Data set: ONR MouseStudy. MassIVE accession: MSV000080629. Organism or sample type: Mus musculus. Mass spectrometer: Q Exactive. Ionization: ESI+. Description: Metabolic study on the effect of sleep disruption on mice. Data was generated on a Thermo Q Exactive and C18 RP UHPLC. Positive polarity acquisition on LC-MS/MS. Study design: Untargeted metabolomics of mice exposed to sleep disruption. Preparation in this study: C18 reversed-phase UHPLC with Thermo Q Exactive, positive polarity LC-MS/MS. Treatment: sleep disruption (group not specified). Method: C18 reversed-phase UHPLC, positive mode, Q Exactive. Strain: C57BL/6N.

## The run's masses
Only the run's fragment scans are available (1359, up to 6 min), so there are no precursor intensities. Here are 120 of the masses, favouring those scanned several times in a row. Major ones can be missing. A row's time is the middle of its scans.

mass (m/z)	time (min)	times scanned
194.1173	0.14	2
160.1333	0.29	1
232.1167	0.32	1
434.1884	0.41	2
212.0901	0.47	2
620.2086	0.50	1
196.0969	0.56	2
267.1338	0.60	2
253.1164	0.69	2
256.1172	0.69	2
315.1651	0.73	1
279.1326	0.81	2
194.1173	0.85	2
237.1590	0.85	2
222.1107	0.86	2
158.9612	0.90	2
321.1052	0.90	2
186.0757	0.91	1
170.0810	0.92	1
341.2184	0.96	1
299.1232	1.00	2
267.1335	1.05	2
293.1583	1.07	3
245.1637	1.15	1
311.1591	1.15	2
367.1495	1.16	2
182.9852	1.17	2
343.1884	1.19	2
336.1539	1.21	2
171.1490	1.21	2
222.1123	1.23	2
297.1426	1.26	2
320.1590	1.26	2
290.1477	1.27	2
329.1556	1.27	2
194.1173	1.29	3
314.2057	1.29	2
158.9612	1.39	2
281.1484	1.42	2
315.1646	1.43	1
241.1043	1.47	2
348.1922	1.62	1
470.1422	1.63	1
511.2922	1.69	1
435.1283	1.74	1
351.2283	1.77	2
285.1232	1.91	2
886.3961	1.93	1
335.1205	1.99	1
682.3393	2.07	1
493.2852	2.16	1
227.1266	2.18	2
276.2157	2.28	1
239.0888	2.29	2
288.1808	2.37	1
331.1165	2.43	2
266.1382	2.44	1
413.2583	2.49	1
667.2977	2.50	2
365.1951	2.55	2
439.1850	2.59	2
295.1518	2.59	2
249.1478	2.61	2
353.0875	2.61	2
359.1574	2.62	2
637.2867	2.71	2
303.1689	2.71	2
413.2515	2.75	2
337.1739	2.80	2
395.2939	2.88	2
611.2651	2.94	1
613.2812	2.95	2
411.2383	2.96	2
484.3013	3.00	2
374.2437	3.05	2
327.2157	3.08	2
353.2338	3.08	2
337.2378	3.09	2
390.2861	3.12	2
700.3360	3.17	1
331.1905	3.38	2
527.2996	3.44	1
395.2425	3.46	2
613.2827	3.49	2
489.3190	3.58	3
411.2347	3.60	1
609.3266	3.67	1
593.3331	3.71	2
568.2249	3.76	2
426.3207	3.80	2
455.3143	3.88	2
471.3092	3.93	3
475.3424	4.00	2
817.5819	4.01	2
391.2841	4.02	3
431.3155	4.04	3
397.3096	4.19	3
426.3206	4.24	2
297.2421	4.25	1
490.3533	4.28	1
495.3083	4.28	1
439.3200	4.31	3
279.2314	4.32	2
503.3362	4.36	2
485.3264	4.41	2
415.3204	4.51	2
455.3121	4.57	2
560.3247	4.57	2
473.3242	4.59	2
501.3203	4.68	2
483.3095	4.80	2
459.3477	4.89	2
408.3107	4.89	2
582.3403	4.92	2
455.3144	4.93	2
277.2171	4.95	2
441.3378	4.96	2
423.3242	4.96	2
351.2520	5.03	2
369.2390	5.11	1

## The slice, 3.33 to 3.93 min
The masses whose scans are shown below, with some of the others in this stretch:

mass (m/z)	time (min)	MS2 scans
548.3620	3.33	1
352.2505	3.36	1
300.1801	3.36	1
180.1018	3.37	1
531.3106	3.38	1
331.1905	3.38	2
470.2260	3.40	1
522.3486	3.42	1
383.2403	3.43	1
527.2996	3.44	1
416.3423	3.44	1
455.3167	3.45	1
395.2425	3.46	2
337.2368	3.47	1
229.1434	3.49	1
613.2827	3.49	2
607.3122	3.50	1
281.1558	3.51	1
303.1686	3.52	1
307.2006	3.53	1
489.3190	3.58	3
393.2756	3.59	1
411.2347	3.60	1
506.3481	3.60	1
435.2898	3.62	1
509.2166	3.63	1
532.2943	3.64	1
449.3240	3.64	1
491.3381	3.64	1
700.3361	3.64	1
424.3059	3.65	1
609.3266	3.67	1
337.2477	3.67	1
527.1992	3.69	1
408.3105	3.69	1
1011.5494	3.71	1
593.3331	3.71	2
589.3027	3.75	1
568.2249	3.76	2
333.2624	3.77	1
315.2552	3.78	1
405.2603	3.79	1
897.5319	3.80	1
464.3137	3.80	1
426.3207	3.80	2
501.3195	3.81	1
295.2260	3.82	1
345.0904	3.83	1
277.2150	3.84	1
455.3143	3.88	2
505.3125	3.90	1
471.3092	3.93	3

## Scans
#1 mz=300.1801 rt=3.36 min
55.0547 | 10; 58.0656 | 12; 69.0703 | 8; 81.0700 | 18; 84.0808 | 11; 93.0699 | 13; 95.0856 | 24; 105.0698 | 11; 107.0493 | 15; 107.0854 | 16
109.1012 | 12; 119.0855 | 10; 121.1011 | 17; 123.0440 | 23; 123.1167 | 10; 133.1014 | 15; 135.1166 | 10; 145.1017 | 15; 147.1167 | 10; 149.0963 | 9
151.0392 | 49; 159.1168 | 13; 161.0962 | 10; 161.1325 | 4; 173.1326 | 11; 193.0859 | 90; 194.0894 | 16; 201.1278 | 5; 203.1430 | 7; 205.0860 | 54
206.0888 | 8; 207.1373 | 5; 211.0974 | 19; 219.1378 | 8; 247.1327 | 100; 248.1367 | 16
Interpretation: Tentative composition C15H26NO5+. (p = 0.69).
Peak assignments: 55.0547 C4H7+ | 69.0703 C5H9+ | 81.0700 C6H9+ | 93.0699 C7H9+ | 95.0856 C7H11+ | 105.0698 C8H9+ | 107.0493 C7H7O+ | 107.0854 C8H11+ | 109.1012 C8H13+ | 119.0855 C9H11+ | 123.0440 C7H7O2+ | 123.1167 C9H15+ | 135.1166 C10H15+ | 145.1017 C11H13+ | 147.1167 C11H15+ | 149.0963 C10H13O+ | 151.0392 C8H7O3+ | 159.1168 C12H15+ | 161.0962 C11H13O+ | 161.1325 C12H17+ | 173.1326 C13H17+ | 201.1278 C14H17O+ | 203.1430 C14H19O+ | 205.0860 C12H13O3+ | 207.1373 C13H19O2+ | 211.0974 C11H15O4+ | 219.1378 C14H19O2+ | 247.1327 C15H19O3+

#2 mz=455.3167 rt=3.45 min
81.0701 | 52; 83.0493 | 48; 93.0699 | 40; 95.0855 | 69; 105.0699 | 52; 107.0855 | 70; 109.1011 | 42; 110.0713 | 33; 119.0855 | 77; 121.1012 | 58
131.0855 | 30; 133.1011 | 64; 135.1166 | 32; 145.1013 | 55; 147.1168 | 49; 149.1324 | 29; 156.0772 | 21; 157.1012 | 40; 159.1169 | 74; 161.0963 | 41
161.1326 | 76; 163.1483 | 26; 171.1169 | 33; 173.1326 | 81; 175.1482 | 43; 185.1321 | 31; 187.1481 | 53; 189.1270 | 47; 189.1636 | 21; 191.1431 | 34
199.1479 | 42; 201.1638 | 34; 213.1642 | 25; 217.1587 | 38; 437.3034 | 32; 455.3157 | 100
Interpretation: Level 3: related to the [M+H-H2O]+ ion of enoxolone, CC1(C(=O)O)CCC2(C)CCC3(C)C(=CC(=O)C4C5(C)CCC(O)C(C)(C)C5CCC43C)C2C1, with +O -CH2 (+1.9793 Da). That gives C29H43O4+. The link is tentative.
Peak assignments: 81.0701 C6H9+ | 83.0493 C5H7O+ | 93.0699 C7H9+ | 95.0855 C7H11+ | 105.0699 C8H9+ | 107.0855 C8H11+ | 109.1011 C8H13+ | 119.0855 C9H11+ | 131.0855 C10H11+ | 135.1166 C10H15+ | 145.1013 C11H13+ | 147.1168 C11H15+ | 149.1324 C11H17+ | 157.1012 C12H13+ | 159.1169 C12H15+ | 161.0963 C11H13O+ | 161.1326 C12H17+ | 163.1483 C12H19+ | 171.1169 C13H15+ | 173.1326 C13H17+ | 175.1482 C13H19+ | 185.1321 C14H17+ | 187.1481 C14H19+ | 189.1270 C13H17O+ | 189.1636 C14H21+ | 191.1431 C13H19O+ | 199.1479 C15H19+ | 201.1638 C15H21+ | 217.1587 C15H21O+ | 437.3034 C29H41O3+ | 455.3157 precursor

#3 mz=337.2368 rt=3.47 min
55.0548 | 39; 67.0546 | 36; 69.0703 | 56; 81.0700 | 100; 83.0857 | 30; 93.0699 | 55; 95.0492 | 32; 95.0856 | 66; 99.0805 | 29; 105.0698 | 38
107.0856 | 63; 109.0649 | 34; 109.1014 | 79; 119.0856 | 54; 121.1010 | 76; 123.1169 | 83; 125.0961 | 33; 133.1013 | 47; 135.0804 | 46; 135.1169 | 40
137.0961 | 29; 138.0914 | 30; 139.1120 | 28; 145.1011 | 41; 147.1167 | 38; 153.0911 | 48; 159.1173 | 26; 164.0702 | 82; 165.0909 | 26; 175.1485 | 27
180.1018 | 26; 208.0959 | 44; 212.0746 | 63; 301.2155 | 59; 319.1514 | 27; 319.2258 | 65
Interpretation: Ion formula C20H33O4+; adduct and structure open. (p = 1.00).
Peak assignments: 55.0548 C4H7+ | 67.0546 C5H7+ | 69.0703 C5H9+ | 81.0700 C6H9+ | 83.0857 C6H11+ | 93.0699 C7H9+ | 95.0492 C6H7O+ | 95.0856 C7H11+ | 99.0805 C6H11O+ | 105.0698 C8H9+ | 107.0856 C8H11+ | 109.0649 C7H9O+ | 109.1014 C8H13+ | 119.0856 C9H11+ | 123.1169 C9H15+ | 125.0961 C8H13O+ | 135.0804 C9H11O+ | 135.1169 C10H15+ | 137.0961 C9H13O+ | 139.1120 C9H15O+ | 145.1011 C11H13+ | 147.1167 C11H15+ | 153.0911 C9H13O2+ | 159.1173 C12H15+ | 165.0909 C10H13O2+ | 175.1485 C13H19+ | 301.2155 C20H29O2+ | 319.2258 C20H31O3+

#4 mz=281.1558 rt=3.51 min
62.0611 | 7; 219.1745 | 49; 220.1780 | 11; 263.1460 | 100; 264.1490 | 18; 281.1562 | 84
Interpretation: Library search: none. Ranked ion formulas (unconfirmed): C16H25O2S+, score 0.75. If right, neutral C16H24O2S, [M+H]+. If C16H25O2S+: assigned ions: 263.1460 C16H23OS+, 219.1745 C15H23O+. Mass differences fit H2O to 263.1460.

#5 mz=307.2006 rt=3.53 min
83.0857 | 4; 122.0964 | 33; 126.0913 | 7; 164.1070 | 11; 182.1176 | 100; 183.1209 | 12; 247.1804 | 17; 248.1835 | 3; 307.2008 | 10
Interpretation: Tentative composition C17H27N2O3+. (p = 0.51).
Peak assignments: 83.0857 C6H11+ | 122.0964 C8H12N+ | 126.0913 C7H12NO+ | 164.1070 C10H14NO+ | 182.1176 C10H16NO2+ | 247.1804 C15H23N2O+ | 307.2008 precursor

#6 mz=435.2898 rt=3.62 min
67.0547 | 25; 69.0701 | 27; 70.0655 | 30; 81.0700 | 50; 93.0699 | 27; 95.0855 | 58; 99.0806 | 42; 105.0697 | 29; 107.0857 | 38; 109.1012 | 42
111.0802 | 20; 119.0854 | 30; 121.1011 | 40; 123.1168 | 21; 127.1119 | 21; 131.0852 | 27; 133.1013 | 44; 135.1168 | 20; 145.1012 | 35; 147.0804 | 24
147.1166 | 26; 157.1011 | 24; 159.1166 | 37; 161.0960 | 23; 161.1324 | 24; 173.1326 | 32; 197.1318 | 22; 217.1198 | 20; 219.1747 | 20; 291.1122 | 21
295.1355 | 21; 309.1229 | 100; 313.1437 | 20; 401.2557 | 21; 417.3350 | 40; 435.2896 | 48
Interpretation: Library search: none. No confident formula. By mass alone: 173.1326 C13H17+, 161.1324 C12H17+, 159.1166 C12H15+, 157.1011 C12H13+, 147.1166 C11H15+, 145.1012 C11H13+, 135.1168 C10H15+, 131.0852 C10H11+, 123.1168 C9H15+, 119.0854 C9H11+, 109.1012 C8H13+, 107.0857 C8H11+, 105.0697 C8H9+, 95.0855 C7H11+, 93.0699 C7H9+, 81.0700 C6H9+, 70.0655 C4H8N+, 69.0701 C5H9+, 67.0547 C5H7+.

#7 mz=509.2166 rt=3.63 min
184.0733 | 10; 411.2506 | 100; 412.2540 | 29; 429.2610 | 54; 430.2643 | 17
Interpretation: C24H38NaO8S+; most likely C24H38O8S as [M+Na]+. No structure assigned. (p = 0.99). Class: Steroids and steroid derivatives.
Ranked candidates for C24H38O8S [M+Na]+: CC(CCC(=O)O)C1CCC2C3C(O)CC4CC(OS(=O)(=O)O)CCC4(C)C3CC(=O)C12C (in silico) (13%) | CC(CCC(=O)O)C1CCC2C3C(OS(=O)(=O)O)CC4CC(=O)CCC4(C)C3CC(O)C12C (13%) | CC(CCC(=O)O)C1CCC2C3C(=O)CC4CC(O)CCC4(C)C3CC(OS(=O)(=O)O)C12C (in silico) (3%) | other (71%)
Peak assignments: 411.2506 C24H36NaO4+ | 429.2610 C24H38NaO5+

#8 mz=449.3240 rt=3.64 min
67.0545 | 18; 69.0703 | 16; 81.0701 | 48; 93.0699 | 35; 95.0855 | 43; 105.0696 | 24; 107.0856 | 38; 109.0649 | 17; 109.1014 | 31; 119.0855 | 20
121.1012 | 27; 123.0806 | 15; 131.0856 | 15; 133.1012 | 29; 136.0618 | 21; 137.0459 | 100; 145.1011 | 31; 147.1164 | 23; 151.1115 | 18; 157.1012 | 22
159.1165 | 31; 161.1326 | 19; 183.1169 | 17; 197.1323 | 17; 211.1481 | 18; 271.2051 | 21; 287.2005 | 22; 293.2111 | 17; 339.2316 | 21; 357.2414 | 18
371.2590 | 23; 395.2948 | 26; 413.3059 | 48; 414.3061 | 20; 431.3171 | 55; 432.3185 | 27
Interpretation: Ion formula C27H45O5+; adduct and structure open. (p = 0.96). Class: Steroids and steroid derivatives. A better scan would help confirm this.
Peak assignments: 67.0545 C5H7+ | 69.0703 C5H9+ | 81.0701 C6H9+ | 93.0699 C7H9+ | 95.0855 C7H11+ | 105.0696 C8H9+ | 107.0856 C8H11+ | 109.0649 C7H9O+ | 109.1014 C8H13+ | 119.0855 C9H11+ | 123.0806 C8H11O+ | 131.0856 C10H11+ | 145.1011 C11H13+ | 147.1164 C11H15+ | 151.1115 C10H15O+ | 157.1012 C12H13+ | 159.1165 C12H15+ | 161.1326 C12H17+ | 183.1169 C14H15+ | 197.1323 C15H17+ | 211.1481 C16H19+ | 271.2051 C19H27O+ | 287.2005 C19H27O2+ | 293.2111 C18H29O3+ | 371.2590 C24H35O3+ | 395.2948 C27H39O2+ | 413.3059 C27H41O3+ | 431.3171 C27H43O4+

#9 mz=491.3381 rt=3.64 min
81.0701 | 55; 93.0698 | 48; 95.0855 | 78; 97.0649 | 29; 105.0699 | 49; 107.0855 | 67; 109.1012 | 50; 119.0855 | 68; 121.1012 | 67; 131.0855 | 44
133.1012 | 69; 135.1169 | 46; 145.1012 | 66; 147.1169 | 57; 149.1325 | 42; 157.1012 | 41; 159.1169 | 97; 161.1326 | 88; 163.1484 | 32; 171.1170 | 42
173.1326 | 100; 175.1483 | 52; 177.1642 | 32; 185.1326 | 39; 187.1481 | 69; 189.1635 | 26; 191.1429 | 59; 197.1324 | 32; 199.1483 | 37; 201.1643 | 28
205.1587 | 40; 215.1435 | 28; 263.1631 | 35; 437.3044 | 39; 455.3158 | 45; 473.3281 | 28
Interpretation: Ion formula C29H47O6+; adduct and structure open. (p = 0.99).
Peak assignments: 81.0701 C6H9+ | 93.0698 C7H9+ | 95.0855 C7H11+ | 97.0649 C6H9O+ | 105.0699 C8H9+ | 107.0855 C8H11+ | 109.1012 C8H13+ | 119.0855 C9H11+ | 131.0855 C10H11+ | 135.1169 C10H15+ | 145.1012 C11H13+ | 147.1169 C11H15+ | 149.1325 C11H17+ | 157.1012 C12H13+ | 159.1169 C12H15+ | 161.1326 C12H17+ | 163.1484 C12H19+ | 171.1170 C13H15+ | 173.1326 C13H17+ | 175.1483 C13H19+ | 177.1642 C13H21+ | 185.1326 C14H17+ | 187.1481 C14H19+ | 189.1635 C14H21+ | 191.1429 C13H19O+ | 197.1324 C15H17+ | 199.1483 C15H19+ | 201.1643 C15H21+ | 205.1587 C14H21O+ | 215.1435 C15H19O+ | 263.1631 C16H23O3+ | 437.3044 C29H41O3+ | 455.3158 C29H43O4+ | 473.3281 C29H45O5+

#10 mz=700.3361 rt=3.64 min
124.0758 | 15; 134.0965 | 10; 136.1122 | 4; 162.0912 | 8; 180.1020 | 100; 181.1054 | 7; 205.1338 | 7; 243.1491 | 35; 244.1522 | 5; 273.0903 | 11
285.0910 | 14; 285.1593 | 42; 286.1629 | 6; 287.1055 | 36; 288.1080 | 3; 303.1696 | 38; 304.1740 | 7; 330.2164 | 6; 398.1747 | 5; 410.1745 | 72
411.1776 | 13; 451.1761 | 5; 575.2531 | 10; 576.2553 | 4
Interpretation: C35H50N5O8S+; most likely C35H49N5O8S as [M+H]+. No structure assigned. (p = 0.93).
Ranked candidates for C35H49N5O8S [M+H]+: CCC1=C(C)C(Cc2[nH]c(Cc3[nH]c(CC4NC(=O)C(C)=C4CC)c(C)c3CCC(=O)O)c(CCC(=O)NCCS(=O)(=O)O)c2C)NC1=O (in silico) (6%) | CCC1=C(C)C(Cc2[nH]c(Cc3[nH]c(CC4NC(=O)C(C)=C4CC)c(C)c3CCC(=O)NCCS(=O)(=O)O)c(CCC(=O)O)c2C)NC1=O (in silico) (5%) | other (89%)
Peak assignments: 124.0758 C7H10NO+ | 134.0965 C9H12N+ | 162.0912 C10H12NO+ | 180.1020 C10H14NO2+ | 205.1338 C12H17N2O+ | 243.1491 C15H19N2O+ | 303.1696 C17H23N2O3+ | 330.2164 C19H28N3O2+ | 410.1745 C19H28N3O5S+ | 575.2531 C28H39N4O7S+

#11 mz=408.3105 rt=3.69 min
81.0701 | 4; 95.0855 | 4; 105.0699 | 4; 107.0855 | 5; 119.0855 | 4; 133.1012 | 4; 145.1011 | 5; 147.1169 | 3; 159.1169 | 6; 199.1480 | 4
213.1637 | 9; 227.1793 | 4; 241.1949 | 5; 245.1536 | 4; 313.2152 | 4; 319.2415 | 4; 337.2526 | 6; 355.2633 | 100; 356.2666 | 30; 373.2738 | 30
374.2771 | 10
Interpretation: [M+NH4]+ of C24H38O4; a weak lead is 7alpha-hydroxy-3-oxo-5beta-cholan-24-oate, CC(CCC(=O)O)C1CCC2C3C(O)CC4CC(=O)CCC4(C)C3CCC12C or something close to it. (p = 0.69).
Peak assignments: 81.0701 C6H9+ | 107.0855 C8H11+ | 145.1011 C11H13+ | 159.1169 C12H15+ | 199.1480 C15H19+ | 213.1637 C16H21+ | 313.2152 C21H29O2+ | 319.2415 C24H31+ | 337.2526 C24H33O+ | 355.2633 C24H35O2+ | 373.2738 C24H37O3+

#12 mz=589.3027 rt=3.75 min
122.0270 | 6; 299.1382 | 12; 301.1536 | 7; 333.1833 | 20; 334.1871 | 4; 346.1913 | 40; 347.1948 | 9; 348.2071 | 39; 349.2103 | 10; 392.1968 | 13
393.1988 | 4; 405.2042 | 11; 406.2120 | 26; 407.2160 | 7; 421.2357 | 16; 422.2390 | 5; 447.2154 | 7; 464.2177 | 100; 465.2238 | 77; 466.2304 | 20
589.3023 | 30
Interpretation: C33H41N4O6+; most likely C33H40N4O6 as [M+H]+. No structure assigned. (p = 0.83). Class: Tetrapyrroles and derivatives.
Ranked candidates for C33H40N4O6 [M+H]+: CC=C1C(=CC2=NC(=Cc3[nH]c(CC4NC(=O)C(CC)=C4C)c(C)c3CCC(=O)O)C(CCC(=O)O)=C2C)NC(=O)C1C (in silico) (10%) | other (90%)
Peak assignments: 299.1382 C17H19N2O3+ | 301.1536 C17H21N2O3+ | 346.1913 C22H24N3O+ | 348.2071 C22H26N3O+ | 392.1968 C23H26N3O3+ | 406.2120 C24H28N3O3+ | 447.2154 C28H31O5+ | 464.2177 C26H30N3O5+ | 465.2238 C26H31N3O5+• | 466.2304 C26H32N3O5+ | 589.3023 precursor

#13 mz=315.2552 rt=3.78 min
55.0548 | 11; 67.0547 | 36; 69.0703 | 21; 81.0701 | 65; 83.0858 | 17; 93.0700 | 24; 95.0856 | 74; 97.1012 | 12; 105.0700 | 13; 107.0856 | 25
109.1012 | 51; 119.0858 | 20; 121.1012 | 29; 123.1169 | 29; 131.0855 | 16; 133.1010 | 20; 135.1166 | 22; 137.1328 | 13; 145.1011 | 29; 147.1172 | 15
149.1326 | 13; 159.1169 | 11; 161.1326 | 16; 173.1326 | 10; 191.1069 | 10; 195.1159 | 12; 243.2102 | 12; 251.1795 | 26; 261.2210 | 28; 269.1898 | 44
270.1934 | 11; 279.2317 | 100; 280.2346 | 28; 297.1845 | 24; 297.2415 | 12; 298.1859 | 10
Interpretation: A weak lead: FA 18:1;O2, C18H34O4, [M+H]+. (p = 0.53).
Peak assignments: 55.0548 C4H7+ | 67.0547 C5H7+ | 69.0703 C5H9+ | 81.0701 C6H9+ | 83.0858 C6H11+ | 93.0700 C7H9+ | 95.0856 C7H11+ | 97.1012 C7H13+ | 105.0700 C8H9+ | 107.0856 C8H11+ | 109.1012 C8H13+ | 119.0858 C9H11+ | 123.1169 C9H15+ | 131.0855 C10H11+ | 135.1166 C10H15+ | 137.1328 C10H17+ | 145.1011 C11H13+ | 147.1172 C11H15+ | 149.1326 C11H17+ | 159.1169 C12H15+ | 161.1326 C12H17+ | 173.1326 C13H17+ | 243.2102 C18H27+ | 261.2210 C18H29O+ | 279.2317 C18H31O2+ | 297.2415 C18H33O3+

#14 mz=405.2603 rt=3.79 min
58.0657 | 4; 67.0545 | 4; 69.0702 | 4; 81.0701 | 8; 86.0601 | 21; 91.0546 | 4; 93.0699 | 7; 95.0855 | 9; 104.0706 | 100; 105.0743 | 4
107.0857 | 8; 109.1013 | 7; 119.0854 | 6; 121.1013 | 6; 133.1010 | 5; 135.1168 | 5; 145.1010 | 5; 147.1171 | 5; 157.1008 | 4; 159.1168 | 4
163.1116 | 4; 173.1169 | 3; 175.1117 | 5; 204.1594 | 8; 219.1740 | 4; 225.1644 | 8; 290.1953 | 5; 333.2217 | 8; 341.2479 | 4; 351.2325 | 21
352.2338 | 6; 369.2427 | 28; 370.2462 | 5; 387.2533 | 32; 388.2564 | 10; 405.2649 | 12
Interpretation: Tentative composition C24H37O5+. A better scan would help confirm this. Some main peaks are unassigned, so the spectrum may be mixed.

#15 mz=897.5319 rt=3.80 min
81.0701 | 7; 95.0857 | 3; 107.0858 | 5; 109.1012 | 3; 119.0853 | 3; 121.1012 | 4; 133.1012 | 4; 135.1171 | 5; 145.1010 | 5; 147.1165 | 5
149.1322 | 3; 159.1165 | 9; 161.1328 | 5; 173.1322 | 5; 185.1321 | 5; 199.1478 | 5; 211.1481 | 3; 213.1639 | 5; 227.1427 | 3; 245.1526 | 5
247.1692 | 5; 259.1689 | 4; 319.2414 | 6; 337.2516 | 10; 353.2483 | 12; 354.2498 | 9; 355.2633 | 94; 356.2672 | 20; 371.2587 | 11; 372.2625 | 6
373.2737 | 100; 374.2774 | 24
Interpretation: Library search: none. No confident formula. By mass alone: 159.1165 C12H15+, 147.1165 C11H15+, 145.1010 C11H13+, 107.0858 C8H11+, 81.0701 C6H9+.

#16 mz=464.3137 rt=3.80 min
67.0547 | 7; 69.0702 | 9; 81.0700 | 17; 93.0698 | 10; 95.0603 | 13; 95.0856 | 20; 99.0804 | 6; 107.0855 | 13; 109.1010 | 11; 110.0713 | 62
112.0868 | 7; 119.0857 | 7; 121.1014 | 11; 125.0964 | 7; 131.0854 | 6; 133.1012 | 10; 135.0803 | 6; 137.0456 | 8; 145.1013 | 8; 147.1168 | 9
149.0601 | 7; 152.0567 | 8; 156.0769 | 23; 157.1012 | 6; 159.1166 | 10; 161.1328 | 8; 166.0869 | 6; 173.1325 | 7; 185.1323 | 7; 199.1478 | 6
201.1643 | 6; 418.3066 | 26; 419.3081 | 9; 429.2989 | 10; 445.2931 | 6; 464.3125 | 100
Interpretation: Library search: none. Ranked ion formulas (unconfirmed): C25H42N3O5+, score 0.17. Mass differences fit CH2O2 to 418.3066. By mass alone: 173.1325 C13H17+, 161.1328 C12H17+, 159.1166 C12H15+, 157.1012 C12H13+, 147.1168 C11H15+, 145.1013 C11H13+, 131.0854 C10H11+, 125.0964 C8H13O+, 119.0857 C9H11+, 109.1010 C8H13+, 107.0855 C8H11+, 95.0856 C7H11+, 95.0603 C5H7N2+, 93.0698 C7H9+, 81.0700 C6H9+, 69.0702 C5H9+, 67.0547 C5H7+.

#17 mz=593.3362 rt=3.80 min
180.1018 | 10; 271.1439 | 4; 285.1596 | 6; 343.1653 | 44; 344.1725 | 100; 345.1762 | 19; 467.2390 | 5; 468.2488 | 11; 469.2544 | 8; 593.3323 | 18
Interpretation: C33H45N4O6+; most likely C33H44N4O6 as [M+H]+. No structure assigned. (p = 0.74). Class: Tetrapyrroles and derivatives.
Ranked candidates for C33H44N4O6 [M+H]+: CCC1=C(C)C(Cc2[nH]c(C=C3N=C(CC4NC(=O)C(C)C4CC)C(C)=C3CCC(=O)O)c(CCC(=O)O)c2C)NC1=O (in silico) (16%) | other (84%)
Peak assignments: 180.1018 C10H14NO2+ | 285.1596 C17H21N2O2+ | 343.1653 C19H23N2O4+ | 344.1725 C19H24N2O4+• | 468.2488 C26H34N3O5+ | 593.3323 precursor

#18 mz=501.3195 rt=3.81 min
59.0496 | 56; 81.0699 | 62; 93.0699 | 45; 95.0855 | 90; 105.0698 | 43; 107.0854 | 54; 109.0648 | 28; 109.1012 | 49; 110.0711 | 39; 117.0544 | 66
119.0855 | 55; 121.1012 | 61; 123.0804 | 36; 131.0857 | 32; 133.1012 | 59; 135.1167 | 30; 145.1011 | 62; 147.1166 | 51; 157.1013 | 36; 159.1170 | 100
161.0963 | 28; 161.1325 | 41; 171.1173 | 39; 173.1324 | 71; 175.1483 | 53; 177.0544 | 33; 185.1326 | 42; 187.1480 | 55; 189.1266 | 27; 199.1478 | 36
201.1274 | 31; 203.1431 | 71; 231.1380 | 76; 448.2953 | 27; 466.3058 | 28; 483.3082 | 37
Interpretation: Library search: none. No confident formula. Mass differences fit H2O to 483.3082. By mass alone: 173.1324 C13H17+, 171.1173 C13H15+, 161.1325 C12H17+, 159.1170 C12H15+, 157.1013 C12H13+, 147.1166 C11H15+, 145.1011 C11H13+, 135.1167 C10H15+, 131.0857 C10H11+, 119.0855 C9H11+, 117.0544 C5H9O3+, 109.1012 C8H13+, 107.0854 C8H11+, 105.0698 C8H9+, 95.0855 C7H11+, 93.0699 C7H9+, 81.0699 C6H9+, 59.0496 C3H7O+.

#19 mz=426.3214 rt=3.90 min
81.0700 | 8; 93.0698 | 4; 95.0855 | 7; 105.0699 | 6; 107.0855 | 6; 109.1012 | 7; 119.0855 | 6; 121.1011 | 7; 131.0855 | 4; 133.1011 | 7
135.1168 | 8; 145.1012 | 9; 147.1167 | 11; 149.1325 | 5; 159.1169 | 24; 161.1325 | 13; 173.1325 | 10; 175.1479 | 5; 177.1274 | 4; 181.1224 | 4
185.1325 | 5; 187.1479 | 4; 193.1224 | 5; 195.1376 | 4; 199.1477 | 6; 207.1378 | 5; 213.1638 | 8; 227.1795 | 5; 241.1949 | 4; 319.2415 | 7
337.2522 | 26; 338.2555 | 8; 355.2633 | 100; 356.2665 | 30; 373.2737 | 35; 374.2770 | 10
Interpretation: Tentative: cholic acid (C24H40O5, [M+NH4]+), OC(=O)CCC(C)C1CCC2C3C(O)CC4CC(O)CCC4(C)C3CC(O)C12C, or a close isomer.
Peak assignments: 81.0700 C6H9+ | 93.0698 C7H9+ | 95.0855 C7H11+ | 105.0699 C8H9+ | 107.0855 C8H11+ | 109.1012 C8H13+ | 119.0855 C9H11+ | 131.0855 C10H11+ | 135.1168 C10H15+ | 145.1012 C11H13+ | 147.1167 C11H15+ | 149.1325 C11H17+ | 159.1169 C12H15+ | 161.1325 C12H17+ | 173.1325 C13H17+ | 175.1479 C13H19+ | 181.1224 C11H17O2+ | 185.1325 C14H17+ | 187.1479 C14H19+ | 199.1477 C15H19+ | 207.1378 C13H19O2+ | 213.1638 C16H21+ | 227.1795 C17H23+ | 337.2522 C24H33O+ | 355.2633 C24H35O2+ | 373.2737 C24H37O3+

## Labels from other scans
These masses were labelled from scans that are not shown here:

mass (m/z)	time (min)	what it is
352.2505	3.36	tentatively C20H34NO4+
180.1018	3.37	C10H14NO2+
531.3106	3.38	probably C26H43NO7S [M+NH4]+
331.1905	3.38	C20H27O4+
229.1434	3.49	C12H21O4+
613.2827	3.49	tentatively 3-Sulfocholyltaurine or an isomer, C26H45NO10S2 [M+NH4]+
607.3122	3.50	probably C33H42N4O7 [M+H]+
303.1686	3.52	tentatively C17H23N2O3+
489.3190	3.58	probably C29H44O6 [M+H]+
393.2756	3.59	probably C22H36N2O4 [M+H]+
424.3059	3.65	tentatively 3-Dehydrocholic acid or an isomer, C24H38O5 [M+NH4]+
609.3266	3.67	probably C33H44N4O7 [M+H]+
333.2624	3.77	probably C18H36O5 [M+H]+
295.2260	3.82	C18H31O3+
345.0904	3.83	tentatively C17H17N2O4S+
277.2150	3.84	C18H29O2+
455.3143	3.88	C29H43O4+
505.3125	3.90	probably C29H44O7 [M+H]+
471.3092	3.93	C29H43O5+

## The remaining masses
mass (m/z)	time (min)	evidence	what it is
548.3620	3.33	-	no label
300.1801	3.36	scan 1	tentatively C15H26NO5+
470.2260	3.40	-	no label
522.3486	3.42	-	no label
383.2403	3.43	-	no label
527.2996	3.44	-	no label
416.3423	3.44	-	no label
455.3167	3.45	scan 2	C29H43O4+
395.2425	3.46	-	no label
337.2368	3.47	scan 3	C20H33O4+
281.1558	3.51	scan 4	no label
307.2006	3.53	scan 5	tentatively C17H27N2O3+
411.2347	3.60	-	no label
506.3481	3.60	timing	probably [M+NH4]+ of the molecule that gives 489.3190 (C29H44O6)
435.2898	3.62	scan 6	no label
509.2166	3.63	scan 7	probably C24H38O8S [M+Na]+
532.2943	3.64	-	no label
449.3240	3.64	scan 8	probably C27H45O5+
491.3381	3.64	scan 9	C29H47O6+
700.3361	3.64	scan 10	probably C35H49N5O8S [M+H]+
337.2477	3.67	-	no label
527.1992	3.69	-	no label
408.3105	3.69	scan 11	tentatively 7alpha-hydroxy-3-oxo-5beta-cholan-24-oate or an isomer, C24H38O4 [M+NH4]+
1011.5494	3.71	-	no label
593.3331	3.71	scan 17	probably C33H44N4O6 [M+H]+
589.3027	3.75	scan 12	probably C33H40N4O6 [M+H]+
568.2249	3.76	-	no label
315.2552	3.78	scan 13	tentatively FA 18:1;O2, C18H34O4 [M+H]+
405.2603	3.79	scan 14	tentatively C24H37O5+ (the spectrum may be mixed)
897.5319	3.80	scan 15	no label
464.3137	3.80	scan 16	no label
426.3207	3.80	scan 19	tentatively cholic acid or an isomer, C24H40O5 [M+NH4]+
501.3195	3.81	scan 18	no label

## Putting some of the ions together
- At 3.58 min, 2 masses probably come from one molecule, C29H44O6: 489.3190 [M+H]+ and 506.3481 [M+NH4]+.